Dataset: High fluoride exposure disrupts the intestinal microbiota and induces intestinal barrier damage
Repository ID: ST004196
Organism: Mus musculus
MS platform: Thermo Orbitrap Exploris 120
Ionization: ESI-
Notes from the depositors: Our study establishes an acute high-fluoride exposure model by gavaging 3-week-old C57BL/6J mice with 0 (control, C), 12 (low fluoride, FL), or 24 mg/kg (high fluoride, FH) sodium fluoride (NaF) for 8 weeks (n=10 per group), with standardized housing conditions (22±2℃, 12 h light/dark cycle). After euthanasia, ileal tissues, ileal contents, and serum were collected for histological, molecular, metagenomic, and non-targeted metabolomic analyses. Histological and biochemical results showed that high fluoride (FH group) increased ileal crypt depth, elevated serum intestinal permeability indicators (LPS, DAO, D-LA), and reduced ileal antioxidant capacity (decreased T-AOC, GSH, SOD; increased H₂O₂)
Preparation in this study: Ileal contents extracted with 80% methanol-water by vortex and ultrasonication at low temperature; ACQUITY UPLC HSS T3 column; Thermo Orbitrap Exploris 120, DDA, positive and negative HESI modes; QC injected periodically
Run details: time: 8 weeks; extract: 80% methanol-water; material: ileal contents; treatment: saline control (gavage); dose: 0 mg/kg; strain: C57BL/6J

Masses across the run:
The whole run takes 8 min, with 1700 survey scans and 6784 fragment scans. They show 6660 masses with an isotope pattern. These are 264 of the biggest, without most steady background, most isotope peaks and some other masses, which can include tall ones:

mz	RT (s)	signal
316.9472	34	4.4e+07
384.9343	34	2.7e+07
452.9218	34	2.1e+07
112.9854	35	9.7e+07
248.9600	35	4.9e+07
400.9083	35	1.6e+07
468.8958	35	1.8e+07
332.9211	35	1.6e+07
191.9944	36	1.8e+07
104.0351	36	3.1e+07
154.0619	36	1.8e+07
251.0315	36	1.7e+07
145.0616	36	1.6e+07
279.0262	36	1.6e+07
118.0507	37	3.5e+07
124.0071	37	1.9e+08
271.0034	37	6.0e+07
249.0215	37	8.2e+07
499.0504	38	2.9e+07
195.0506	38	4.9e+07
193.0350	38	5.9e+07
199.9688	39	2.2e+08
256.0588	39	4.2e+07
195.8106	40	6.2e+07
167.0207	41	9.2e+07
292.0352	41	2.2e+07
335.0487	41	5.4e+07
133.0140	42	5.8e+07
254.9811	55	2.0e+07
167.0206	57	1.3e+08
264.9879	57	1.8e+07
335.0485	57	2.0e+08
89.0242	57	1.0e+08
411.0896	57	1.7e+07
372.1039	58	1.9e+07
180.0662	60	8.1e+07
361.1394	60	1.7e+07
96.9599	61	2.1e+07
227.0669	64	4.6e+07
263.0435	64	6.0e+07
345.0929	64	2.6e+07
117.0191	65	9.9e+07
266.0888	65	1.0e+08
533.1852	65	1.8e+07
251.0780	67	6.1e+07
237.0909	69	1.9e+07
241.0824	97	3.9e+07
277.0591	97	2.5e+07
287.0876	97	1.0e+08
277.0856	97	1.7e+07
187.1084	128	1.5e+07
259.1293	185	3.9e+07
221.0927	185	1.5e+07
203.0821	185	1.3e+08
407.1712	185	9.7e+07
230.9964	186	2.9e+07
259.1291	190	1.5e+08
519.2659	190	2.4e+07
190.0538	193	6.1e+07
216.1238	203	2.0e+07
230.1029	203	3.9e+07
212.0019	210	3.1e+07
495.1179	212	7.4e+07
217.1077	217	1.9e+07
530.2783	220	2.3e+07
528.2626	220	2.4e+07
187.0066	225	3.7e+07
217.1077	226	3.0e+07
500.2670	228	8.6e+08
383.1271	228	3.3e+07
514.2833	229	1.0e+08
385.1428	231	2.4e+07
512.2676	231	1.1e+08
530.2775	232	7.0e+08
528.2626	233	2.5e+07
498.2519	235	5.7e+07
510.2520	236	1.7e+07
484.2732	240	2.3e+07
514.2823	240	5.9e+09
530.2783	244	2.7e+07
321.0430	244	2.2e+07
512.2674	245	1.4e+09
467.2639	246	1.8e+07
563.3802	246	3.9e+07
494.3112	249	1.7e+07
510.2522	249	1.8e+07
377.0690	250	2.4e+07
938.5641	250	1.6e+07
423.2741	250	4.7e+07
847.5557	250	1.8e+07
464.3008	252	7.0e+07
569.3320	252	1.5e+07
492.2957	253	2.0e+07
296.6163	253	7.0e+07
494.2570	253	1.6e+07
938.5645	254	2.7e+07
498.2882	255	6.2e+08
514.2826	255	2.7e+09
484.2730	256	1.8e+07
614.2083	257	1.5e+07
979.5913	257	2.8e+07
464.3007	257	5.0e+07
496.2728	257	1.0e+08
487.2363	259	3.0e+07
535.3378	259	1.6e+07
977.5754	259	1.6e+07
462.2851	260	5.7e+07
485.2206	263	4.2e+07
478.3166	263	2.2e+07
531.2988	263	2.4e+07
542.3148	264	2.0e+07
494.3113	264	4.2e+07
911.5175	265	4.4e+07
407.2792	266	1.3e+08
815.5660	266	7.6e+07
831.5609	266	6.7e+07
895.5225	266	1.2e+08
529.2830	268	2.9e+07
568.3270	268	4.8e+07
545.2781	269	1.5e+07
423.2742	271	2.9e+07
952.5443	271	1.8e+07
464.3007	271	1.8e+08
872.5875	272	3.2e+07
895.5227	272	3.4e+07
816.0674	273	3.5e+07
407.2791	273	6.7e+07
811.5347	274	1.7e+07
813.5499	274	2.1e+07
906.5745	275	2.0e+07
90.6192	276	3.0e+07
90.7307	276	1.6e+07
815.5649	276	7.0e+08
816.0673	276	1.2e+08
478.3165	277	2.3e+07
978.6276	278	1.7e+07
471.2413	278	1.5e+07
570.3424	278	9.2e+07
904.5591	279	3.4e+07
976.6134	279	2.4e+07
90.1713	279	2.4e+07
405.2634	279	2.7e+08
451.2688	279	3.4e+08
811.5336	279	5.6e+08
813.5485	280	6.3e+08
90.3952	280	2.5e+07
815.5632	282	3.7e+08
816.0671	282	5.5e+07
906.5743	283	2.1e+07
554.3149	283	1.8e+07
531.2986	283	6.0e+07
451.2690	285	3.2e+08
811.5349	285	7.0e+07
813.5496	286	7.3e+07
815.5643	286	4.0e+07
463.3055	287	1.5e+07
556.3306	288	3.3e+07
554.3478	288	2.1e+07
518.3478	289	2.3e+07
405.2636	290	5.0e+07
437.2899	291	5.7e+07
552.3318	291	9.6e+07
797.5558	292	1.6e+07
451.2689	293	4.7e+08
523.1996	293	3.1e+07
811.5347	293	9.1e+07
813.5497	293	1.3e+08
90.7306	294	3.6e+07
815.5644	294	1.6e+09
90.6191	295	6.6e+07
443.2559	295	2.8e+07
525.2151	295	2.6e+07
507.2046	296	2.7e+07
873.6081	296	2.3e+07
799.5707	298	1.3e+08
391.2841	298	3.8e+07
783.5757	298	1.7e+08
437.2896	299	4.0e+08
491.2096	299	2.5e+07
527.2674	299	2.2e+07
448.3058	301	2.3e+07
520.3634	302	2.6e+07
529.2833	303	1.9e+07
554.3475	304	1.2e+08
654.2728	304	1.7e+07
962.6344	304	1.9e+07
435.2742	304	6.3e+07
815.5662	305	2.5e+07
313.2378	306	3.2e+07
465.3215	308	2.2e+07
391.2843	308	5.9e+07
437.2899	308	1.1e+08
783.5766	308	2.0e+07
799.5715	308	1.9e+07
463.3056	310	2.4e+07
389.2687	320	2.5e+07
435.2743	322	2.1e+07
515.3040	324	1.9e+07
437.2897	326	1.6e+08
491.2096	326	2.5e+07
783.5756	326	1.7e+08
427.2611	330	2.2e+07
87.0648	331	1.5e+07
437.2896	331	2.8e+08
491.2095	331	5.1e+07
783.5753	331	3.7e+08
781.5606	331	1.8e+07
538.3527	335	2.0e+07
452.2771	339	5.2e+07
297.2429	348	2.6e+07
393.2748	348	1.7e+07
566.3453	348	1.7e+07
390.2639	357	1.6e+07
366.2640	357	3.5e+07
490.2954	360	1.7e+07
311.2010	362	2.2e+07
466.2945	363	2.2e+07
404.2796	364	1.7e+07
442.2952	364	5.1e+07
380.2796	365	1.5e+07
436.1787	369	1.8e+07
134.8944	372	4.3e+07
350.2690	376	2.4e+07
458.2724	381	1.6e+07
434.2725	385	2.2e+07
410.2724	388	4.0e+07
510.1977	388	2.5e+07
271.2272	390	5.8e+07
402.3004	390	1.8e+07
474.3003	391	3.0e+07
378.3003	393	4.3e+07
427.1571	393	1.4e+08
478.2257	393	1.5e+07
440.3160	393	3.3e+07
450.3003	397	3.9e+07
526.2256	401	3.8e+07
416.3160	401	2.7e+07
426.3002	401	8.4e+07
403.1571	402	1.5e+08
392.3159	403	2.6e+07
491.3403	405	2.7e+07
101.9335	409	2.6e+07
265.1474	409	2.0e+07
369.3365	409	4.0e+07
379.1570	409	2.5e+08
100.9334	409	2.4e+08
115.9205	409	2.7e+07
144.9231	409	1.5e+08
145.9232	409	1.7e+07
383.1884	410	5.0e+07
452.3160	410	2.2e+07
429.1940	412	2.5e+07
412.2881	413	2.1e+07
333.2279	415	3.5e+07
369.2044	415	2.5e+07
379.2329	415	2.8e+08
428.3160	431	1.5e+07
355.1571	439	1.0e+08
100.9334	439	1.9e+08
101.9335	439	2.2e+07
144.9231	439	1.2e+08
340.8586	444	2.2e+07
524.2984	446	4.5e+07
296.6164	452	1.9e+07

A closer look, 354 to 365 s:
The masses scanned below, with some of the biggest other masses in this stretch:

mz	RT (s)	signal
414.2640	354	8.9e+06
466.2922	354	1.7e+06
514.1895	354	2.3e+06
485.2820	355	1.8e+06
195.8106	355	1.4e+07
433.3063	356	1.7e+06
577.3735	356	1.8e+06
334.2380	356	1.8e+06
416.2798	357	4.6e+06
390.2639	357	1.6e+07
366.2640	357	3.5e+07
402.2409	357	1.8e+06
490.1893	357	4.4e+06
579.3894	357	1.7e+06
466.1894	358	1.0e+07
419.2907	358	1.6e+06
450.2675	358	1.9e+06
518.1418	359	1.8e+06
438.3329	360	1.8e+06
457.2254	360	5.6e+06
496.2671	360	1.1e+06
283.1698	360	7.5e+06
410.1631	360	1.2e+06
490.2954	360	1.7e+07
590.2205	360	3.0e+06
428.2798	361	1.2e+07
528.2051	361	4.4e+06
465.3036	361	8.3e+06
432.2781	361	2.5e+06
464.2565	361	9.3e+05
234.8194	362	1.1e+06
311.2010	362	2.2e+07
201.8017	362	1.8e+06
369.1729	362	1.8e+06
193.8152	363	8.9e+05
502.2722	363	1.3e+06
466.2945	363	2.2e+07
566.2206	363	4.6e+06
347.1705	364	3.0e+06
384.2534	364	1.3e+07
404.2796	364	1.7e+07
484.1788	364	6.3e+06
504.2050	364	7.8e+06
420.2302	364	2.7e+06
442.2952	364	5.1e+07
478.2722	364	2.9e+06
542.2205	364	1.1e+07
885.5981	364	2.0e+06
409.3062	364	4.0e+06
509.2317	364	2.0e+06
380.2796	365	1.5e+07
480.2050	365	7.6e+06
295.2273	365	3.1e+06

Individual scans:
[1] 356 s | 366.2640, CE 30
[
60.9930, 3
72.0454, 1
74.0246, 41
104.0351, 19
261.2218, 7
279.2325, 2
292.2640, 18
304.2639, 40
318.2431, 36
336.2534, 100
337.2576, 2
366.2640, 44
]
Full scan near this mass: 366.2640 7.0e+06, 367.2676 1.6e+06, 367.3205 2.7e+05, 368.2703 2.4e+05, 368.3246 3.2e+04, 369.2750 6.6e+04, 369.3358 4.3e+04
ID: Ion formula C21H36NO4-; adduct and structure open. Class: Carboxylic acids and derivatives.
Peak assignments:
  m/z 74.0246 C2H4NO2-
  m/z 104.0351 C3H6NO3-
  m/z 261.2218 C18H29O-
  m/z 292.2640 C19H34NO- (C2H2O3 lost)
  m/z 304.2639 C20H34NO- (CH2O3 lost)
  m/z 318.2431 C20H32NO2- (CH4O2 lost)
  m/z 336.2534 C20H34NO3- (CH2O lost)
  m/z 366.2640 C21H36NO4- (precursor)

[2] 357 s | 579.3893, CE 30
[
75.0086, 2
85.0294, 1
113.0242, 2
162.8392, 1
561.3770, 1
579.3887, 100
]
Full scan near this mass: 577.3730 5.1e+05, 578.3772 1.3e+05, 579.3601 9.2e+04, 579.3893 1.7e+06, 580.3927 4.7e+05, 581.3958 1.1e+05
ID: Likely formula C33H56O8 ([M-H]-, ion C33H55O8-). Class: Steroids and steroid derivatives.
Peak assignments:
  m/z 75.0086 C2H3O3-
  m/z 85.0294 C4H5O2-
  m/z 113.0242 C5H5O3-
  m/z 561.3770 C33H53O7- (H2O lost)
  m/z 579.3887 C33H55O8- (precursor)

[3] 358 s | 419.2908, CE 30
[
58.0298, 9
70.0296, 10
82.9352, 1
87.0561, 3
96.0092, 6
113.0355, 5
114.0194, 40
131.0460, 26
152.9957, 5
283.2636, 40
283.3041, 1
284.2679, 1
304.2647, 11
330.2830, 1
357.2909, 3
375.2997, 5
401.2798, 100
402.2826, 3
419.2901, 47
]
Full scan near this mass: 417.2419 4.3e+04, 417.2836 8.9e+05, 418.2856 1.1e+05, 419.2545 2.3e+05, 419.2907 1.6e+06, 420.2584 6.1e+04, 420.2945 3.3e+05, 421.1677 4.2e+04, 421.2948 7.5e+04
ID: Likely formula C24H40N2O4 ([M-H]-, ion C24H39N2O4-). Class: Carboxylic acids and derivatives.
Peak assignments:
  m/z 58.0298 C2H4NO-
  m/z 70.0296 C3H4NO-
  m/z 96.0092 C4H2NO2-
  m/z 113.0355 C4H5N2O2-
  m/z 114.0194 C4H4NO3-
  m/z 131.0460 C4H7N2O3-
  m/z 283.2636 C18H35O2-
  m/z 304.2647 C20H34NO-
  m/z 401.2798 C24H37N2O3- (H2O lost)
  m/z 419.2901 C24H39N2O4- (precursor)

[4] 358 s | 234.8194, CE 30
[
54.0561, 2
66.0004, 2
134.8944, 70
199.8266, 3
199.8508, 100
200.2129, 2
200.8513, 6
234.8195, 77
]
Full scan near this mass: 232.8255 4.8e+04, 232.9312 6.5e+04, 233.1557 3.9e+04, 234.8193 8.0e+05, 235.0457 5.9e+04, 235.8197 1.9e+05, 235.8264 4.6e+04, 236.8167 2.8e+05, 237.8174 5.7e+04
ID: Likely inorganic or metal-containing ion.

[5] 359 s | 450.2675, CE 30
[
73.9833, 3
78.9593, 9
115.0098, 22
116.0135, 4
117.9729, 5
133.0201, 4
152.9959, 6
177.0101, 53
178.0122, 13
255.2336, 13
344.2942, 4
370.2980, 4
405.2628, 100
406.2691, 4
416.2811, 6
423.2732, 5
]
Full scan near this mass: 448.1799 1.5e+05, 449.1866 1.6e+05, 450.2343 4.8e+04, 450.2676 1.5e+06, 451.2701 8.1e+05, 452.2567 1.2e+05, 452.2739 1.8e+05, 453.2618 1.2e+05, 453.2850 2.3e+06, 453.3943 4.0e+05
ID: Tentative composition C25H40NO4S-. This scan alone may not settle the call. Some main peaks are unassigned, so the spectrum may be mixed.

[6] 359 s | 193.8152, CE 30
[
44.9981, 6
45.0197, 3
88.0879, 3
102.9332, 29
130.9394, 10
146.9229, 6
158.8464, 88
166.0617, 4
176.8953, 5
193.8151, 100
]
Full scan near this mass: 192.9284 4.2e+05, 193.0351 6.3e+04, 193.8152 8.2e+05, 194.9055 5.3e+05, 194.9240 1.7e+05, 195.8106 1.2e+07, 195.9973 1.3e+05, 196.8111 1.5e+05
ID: Likely inorganic or metal-containing ion.

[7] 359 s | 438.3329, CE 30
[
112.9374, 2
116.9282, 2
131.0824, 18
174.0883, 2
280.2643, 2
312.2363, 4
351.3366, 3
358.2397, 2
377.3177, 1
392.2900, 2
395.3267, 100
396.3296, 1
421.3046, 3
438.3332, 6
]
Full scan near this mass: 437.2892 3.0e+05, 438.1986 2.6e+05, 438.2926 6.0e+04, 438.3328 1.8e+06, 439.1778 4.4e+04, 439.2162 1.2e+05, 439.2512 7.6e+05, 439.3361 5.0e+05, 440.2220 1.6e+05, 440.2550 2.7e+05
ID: Likely formula C24H45N3O4 ([M-H]-, ion C24H44N3O4-). Class: Carboxylic acids and derivatives.
Peak assignments:
  m/z 131.0824 C5H11N2O2-
  m/z 395.3267 C23H43N2O3- (HNCO lost)
  m/z 438.3332 C24H44N3O4- (precursor)

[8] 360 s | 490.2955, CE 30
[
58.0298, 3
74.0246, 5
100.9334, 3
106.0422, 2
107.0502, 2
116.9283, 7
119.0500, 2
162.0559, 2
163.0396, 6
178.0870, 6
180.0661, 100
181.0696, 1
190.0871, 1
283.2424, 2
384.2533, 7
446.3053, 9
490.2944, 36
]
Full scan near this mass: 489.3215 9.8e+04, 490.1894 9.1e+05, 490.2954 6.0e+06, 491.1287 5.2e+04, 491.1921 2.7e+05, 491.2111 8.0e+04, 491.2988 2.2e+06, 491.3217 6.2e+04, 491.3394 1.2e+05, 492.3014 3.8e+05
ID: Likely formula C31H41NO4 ([M-H]-, ion C31H40NO4-). Class: Carboxylic acids and derivatives.
Peak assignments:
  m/z 74.0246 C2H4NO2-
  m/z 163.0396 C9H7O3-
  m/z 178.0870 C10H12NO2-
  m/z 180.0661 C9H10NO3-
  m/z 384.2533 C24H34NO3-
  m/z 446.3053 C30H40NO2- (CO2 lost)
  m/z 490.2944 C31H40NO4- (precursor)

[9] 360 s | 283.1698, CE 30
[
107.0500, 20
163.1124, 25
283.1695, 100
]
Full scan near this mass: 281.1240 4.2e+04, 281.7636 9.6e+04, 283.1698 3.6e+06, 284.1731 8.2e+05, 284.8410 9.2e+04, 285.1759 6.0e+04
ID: Likely formula C19H24O2 ([M-H]-, ion C19H23O2-). Class: Benzene and substituted derivatives.
Peak assignments:
  m/z 107.0500 C7H7O-
  m/z 163.1124 C11H15O-
  m/z 283.1695 C19H23O2- (precursor)
Chance of each structure for C19H24O2 [M-H]-:
  Cc1ccc(O)c(Cc2cc(C)cc(C(C)(C)C)c2O)c1 (0.47)
  not listed (0.53)

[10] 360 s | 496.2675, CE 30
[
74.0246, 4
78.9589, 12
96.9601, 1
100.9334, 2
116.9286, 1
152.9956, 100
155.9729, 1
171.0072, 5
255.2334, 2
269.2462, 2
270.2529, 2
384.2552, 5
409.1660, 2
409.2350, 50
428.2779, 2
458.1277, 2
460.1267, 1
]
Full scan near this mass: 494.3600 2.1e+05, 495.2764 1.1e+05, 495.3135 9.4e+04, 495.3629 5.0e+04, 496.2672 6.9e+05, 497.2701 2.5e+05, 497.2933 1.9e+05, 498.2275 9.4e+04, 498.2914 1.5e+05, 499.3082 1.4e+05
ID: Likely the lipid LPS 16:0 (C22H44NO9P, [M-H]-).
Peak assignments:
  m/z 74.0246 C2H4NO2-
  m/z 78.9589 O3P-
  m/z 152.9956 C3H6O5P-
  m/z 409.2350 C19H38O7P- (C3H5NO2 lost)

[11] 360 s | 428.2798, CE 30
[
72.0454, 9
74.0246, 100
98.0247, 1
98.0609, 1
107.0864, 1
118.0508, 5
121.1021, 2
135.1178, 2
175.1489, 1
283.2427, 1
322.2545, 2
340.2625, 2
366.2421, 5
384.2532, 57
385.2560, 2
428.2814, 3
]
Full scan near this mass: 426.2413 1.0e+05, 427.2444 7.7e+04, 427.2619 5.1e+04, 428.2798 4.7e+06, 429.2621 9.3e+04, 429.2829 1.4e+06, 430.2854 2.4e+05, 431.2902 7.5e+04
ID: Likely formula C26H39NO4 ([M-H]-, ion C26H38NO4-). Class: Carboxylic acids and derivatives.
Peak assignments:
  m/z 72.0454 C3H6NO-
  m/z 74.0246 C2H4NO2-
  m/z 118.0508 C4H8NO3-
  m/z 366.2421 C24H32NO2- (C2H6O2 lost)
  m/z 384.2532 C24H34NO3- (C2H4O lost)
  m/z 428.2814 C26H38NO4- (precursor)

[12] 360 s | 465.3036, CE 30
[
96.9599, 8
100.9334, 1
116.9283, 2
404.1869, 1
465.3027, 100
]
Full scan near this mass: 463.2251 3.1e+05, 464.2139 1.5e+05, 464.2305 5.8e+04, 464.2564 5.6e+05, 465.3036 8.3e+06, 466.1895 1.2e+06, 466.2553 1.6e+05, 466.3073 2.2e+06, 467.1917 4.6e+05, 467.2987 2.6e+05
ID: [M-H]- of C27H46O4S; a weak lead is cholesterol sulfate, CC(C)CCCC(C)C1CCC2C3CC=C4CC(OS(=O)(=O)O)CCC4(C)C3CCC12C or something close to it. Class: Steroids and steroid derivatives.
Peak assignments:
  m/z 96.9599 HO4S-
  m/z 465.3027 C27H45O4S- (precursor)
Chance of each structure for C27H46O4S [M-H]-:
  cholesterol sulfate, CC(C)CCCC(C)C1CCC2C3CC=C4CC(OS(=O)(=O)O)CCC4(C)C3CCC12C (0.40)
  CC(CCC(C)(C)C)C1CCC2C3CC=C4CC(OS(=O)(=O)O)CCC4(C)C3CCC12C (0.10)
  CC(C)CCCC(C)C1CC2C3CC=C4CC(OS(=O)(=O)O)CCC4(C)C3CCC2(C)C1 (0.07)
  CC(C)CCCC(C)C1CCC2C3CC=C4CCCC(OS(=O)(=O)O)C4(C)C3CCC12C (0.05)
  CC(C)CCCC(C)C1CCC2C3CC=C4C(OS(=O)(=O)O)CCCC4(C)C3CCC12C (0.05)
  not listed (0.33)

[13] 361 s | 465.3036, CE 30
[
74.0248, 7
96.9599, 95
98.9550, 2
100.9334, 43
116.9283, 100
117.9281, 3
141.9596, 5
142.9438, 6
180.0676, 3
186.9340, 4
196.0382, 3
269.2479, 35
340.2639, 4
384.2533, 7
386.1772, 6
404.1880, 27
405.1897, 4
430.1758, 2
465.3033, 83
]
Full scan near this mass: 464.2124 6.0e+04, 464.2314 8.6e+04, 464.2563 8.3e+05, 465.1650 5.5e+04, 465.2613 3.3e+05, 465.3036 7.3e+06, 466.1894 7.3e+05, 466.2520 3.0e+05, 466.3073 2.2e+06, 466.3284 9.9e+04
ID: Ion formula C27H45O4S-; adduct and structure open.

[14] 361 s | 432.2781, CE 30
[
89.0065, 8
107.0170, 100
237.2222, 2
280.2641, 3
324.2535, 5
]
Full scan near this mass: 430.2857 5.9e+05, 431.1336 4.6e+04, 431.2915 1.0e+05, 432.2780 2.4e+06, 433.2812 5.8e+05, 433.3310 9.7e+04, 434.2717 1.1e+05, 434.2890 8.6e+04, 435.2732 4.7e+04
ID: Likely formula C22H43NO5S ([M-H]-, ion C22H42NO5S-).
Peak assignments:
  m/z 89.0065 C3H5OS-
  m/z 107.0170 C3H7O2S-
  m/z 324.2535 C19H34NO3-
Chance of each structure for C22H43NO5S [M-H]-:
  CCCCCCCCCCCCCCCC(=O)NC(CSCC(O)CO)C(=O)O (0.49)
  CCCCCCCCCCCCCCCC(=O)NC(CSC(CO)CO)C(=O)O (0.06)
  not listed (0.45)

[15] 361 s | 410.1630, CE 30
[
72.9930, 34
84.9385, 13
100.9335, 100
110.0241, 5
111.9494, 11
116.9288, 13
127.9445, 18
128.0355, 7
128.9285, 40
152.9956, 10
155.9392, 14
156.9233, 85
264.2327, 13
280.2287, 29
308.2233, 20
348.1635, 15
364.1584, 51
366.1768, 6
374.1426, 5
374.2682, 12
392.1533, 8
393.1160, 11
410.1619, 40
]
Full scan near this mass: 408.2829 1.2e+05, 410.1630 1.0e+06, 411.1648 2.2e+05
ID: Losses from the precursor: CH2O2 to 364.1584.

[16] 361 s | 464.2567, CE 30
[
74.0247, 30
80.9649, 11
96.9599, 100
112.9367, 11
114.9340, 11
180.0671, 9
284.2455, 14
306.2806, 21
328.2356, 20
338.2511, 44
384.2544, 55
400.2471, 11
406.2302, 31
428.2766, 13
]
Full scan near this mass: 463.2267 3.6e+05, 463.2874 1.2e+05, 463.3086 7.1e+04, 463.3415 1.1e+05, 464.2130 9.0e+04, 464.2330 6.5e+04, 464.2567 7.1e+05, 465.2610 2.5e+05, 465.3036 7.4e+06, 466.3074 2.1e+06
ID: Appears at about the same time as scan 11, and together they fit one molecule, C26H39NO4, as [M-H]- there and [M+Cl]- here. That would make the ion C26H39ClNO4-.

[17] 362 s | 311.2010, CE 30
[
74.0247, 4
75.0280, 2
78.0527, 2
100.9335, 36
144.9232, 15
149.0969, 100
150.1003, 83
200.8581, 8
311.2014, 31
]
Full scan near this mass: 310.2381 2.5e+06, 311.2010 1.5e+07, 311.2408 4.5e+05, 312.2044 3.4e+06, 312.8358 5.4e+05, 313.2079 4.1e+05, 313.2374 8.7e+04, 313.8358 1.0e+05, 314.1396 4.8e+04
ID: Likely formula C21H28O2 ([M-H]-, ion C21H27O2-). Some main peaks are unassigned, so the spectrum may be mixed.

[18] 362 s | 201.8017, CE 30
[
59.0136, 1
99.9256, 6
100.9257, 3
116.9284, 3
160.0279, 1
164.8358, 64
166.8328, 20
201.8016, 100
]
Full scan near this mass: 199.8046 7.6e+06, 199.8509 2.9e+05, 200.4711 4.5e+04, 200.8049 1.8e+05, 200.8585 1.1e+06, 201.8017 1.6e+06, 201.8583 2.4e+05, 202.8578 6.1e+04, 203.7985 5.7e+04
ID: Likely inorganic or metal-containing ion.

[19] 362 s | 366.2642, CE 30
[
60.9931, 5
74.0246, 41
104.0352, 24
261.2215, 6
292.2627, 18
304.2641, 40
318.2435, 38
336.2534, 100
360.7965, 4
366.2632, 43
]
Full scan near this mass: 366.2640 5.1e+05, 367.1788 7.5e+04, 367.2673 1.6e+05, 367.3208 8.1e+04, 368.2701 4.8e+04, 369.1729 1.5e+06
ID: Tentatively the lipid FA 18:2 amide of serine (C21H37NO4, [M-H]-).
Peak assignments:
  m/z 60.9931 CHO3-
  m/z 74.0246 C2H4NO2-
  m/z 104.0352 C3H6NO3-
  m/z 261.2215 C18H29O-
  m/z 304.2641 C20H34NO- (CH2O3 lost)
  m/z 318.2435 C20H32NO2- (CH4O2 lost)
  m/z 336.2534 C20H34NO3- (CH2O lost)
  m/z 366.2632 C21H36NO4- (precursor)

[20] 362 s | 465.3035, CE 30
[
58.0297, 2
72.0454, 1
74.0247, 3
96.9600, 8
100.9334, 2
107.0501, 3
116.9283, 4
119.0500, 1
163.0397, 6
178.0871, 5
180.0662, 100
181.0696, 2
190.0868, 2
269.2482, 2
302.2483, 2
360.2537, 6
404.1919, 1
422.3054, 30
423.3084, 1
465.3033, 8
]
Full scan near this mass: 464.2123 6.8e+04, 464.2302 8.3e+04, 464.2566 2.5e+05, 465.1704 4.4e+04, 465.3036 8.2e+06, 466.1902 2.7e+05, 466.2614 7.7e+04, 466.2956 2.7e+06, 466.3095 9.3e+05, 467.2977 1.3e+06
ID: Ion formula C27H45O4S-; adduct and structure open. This scan alone may not settle the call. Some main peaks are unassigned, so the spectrum may be mixed.

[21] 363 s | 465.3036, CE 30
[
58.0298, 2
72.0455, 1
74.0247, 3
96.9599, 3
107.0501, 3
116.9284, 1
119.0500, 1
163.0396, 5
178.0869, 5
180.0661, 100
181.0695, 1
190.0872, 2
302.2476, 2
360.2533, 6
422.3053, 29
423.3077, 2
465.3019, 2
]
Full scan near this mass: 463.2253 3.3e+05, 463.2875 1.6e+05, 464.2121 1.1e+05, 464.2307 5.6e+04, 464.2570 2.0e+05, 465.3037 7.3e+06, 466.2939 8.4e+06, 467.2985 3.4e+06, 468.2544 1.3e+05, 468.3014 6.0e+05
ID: Tentative composition C27H45O4S-. This scan alone may not settle the call. Some main peaks are unassigned, so the spectrum may be mixed.

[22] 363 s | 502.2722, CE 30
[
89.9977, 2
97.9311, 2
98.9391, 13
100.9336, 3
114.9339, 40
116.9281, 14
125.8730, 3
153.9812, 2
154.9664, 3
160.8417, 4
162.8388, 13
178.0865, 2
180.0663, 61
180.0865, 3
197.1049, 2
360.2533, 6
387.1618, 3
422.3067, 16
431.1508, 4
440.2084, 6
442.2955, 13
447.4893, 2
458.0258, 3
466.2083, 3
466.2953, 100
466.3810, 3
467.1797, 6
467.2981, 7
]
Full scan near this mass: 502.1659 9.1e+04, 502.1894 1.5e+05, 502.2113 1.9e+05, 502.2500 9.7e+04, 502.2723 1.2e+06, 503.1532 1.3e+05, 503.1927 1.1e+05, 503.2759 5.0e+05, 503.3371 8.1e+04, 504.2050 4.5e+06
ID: Tentative composition C29H41ClNO4-.
Peak assignments:
  m/z 180.0663 C9H10NO3-
  m/z 360.2533 C22H34NO3-
  m/z 422.3067 C28H40NO2- (CHClO2 lost)
  m/z 442.2955 C27H40NO4- (C2HCl lost)
  m/z 466.2953 C29H40NO4- (HCl lost)

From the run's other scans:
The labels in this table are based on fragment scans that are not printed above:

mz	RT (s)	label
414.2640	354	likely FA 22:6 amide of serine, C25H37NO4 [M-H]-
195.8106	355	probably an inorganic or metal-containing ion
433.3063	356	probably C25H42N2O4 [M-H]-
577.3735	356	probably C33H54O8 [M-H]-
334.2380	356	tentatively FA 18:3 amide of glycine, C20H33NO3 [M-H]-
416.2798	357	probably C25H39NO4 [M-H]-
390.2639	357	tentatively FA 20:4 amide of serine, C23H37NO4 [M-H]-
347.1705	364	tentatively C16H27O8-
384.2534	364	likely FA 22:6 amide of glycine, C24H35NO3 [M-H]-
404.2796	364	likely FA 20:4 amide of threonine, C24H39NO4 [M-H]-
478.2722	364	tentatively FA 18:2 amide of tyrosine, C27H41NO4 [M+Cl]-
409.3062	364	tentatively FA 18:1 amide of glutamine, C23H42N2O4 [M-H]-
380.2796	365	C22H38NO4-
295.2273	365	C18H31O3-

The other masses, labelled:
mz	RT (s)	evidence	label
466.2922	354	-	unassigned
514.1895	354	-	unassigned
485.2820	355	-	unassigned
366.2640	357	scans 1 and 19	tentatively FA 18:2 amide of serine, C21H37NO4 [M-H]-
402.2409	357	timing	probably [M+Cl]- of the molecule that gives 366.2640 (tentatively FA 18:2 amide of serine)
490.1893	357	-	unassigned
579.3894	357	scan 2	probably C33H56O8 [M-H]-
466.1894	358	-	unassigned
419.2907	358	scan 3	probably C24H40N2O4 [M-H]-
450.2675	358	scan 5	tentatively C25H40NO4S- (the spectrum may be mixed)
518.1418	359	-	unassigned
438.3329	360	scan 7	probably C24H45N3O4 [M-H]-
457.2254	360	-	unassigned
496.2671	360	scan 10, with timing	likely LPS 16:0, C22H44NO9P [M-H]-, though it may just be [M-H+HCOONa]- of the molecule that gives 428.2798 (C26H39NO4)
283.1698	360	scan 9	probably C19H24O2 [M-H]-
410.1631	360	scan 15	unassigned
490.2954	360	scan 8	probably C31H41NO4 [M-H]-
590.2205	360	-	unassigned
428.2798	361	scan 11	probably C26H39NO4 [M-H]-
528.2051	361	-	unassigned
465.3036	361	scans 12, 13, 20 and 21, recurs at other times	tentatively cholesterol sulfate or an isomer, C27H46O4S [M-H]- (perhaps background, or a peak's tail)
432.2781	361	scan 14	probably C22H43NO5S [M-H]-
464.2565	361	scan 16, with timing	probably [M+Cl]- of the molecule that gives 428.2798 (C26H39NO4)
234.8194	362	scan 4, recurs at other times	probably an inorganic or metal-containing ion (perhaps background, or a peak's tail)
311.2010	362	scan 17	probably C21H28O2 [M-H]- (the spectrum may be mixed)
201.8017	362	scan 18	probably an inorganic or metal-containing ion
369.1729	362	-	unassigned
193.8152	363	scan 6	probably an inorganic or metal-containing ion
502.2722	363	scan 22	tentatively C29H41ClNO4-
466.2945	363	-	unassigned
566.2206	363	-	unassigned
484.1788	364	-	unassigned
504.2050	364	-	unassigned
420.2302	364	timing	probably [M+Cl]- of the molecule that gives 384.2534 (likely FA 22:6 amide of glycine)
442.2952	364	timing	probably [M-H]- of the molecule that gives 478.2722 (tentatively FA 18:2 amide of tyrosine)
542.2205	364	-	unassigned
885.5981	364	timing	probably [2M-H]- of the molecule that gives 478.2722 (tentatively FA 18:2 amide of tyrosine)
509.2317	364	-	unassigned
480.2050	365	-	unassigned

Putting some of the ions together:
- At 357 s, 2 masses probably come from one molecule, tentatively FA 18:2 amide of serine (C21H37NO4): 366.2640 [M-H]- and 402.2409 [M+Cl]-.
- At 361 s, 2 masses probably come from one molecule, C26H39NO4: 428.2798 [M-H]- and 464.2565 [M+Cl]-.
- At 364 s, 2 masses probably come from one molecule, likely FA 22:6 amide of glycine (C24H35NO3): 384.2534 [M-H]- and 420.2302 [M+Cl]-.
- At 364 s, 3 masses probably come from one molecule, tentatively FA 18:2 amide of tyrosine (C27H41NO4): 478.2722 [M+Cl]-, 442.2952 [M-H]- and 885.5981 [2M-H]-.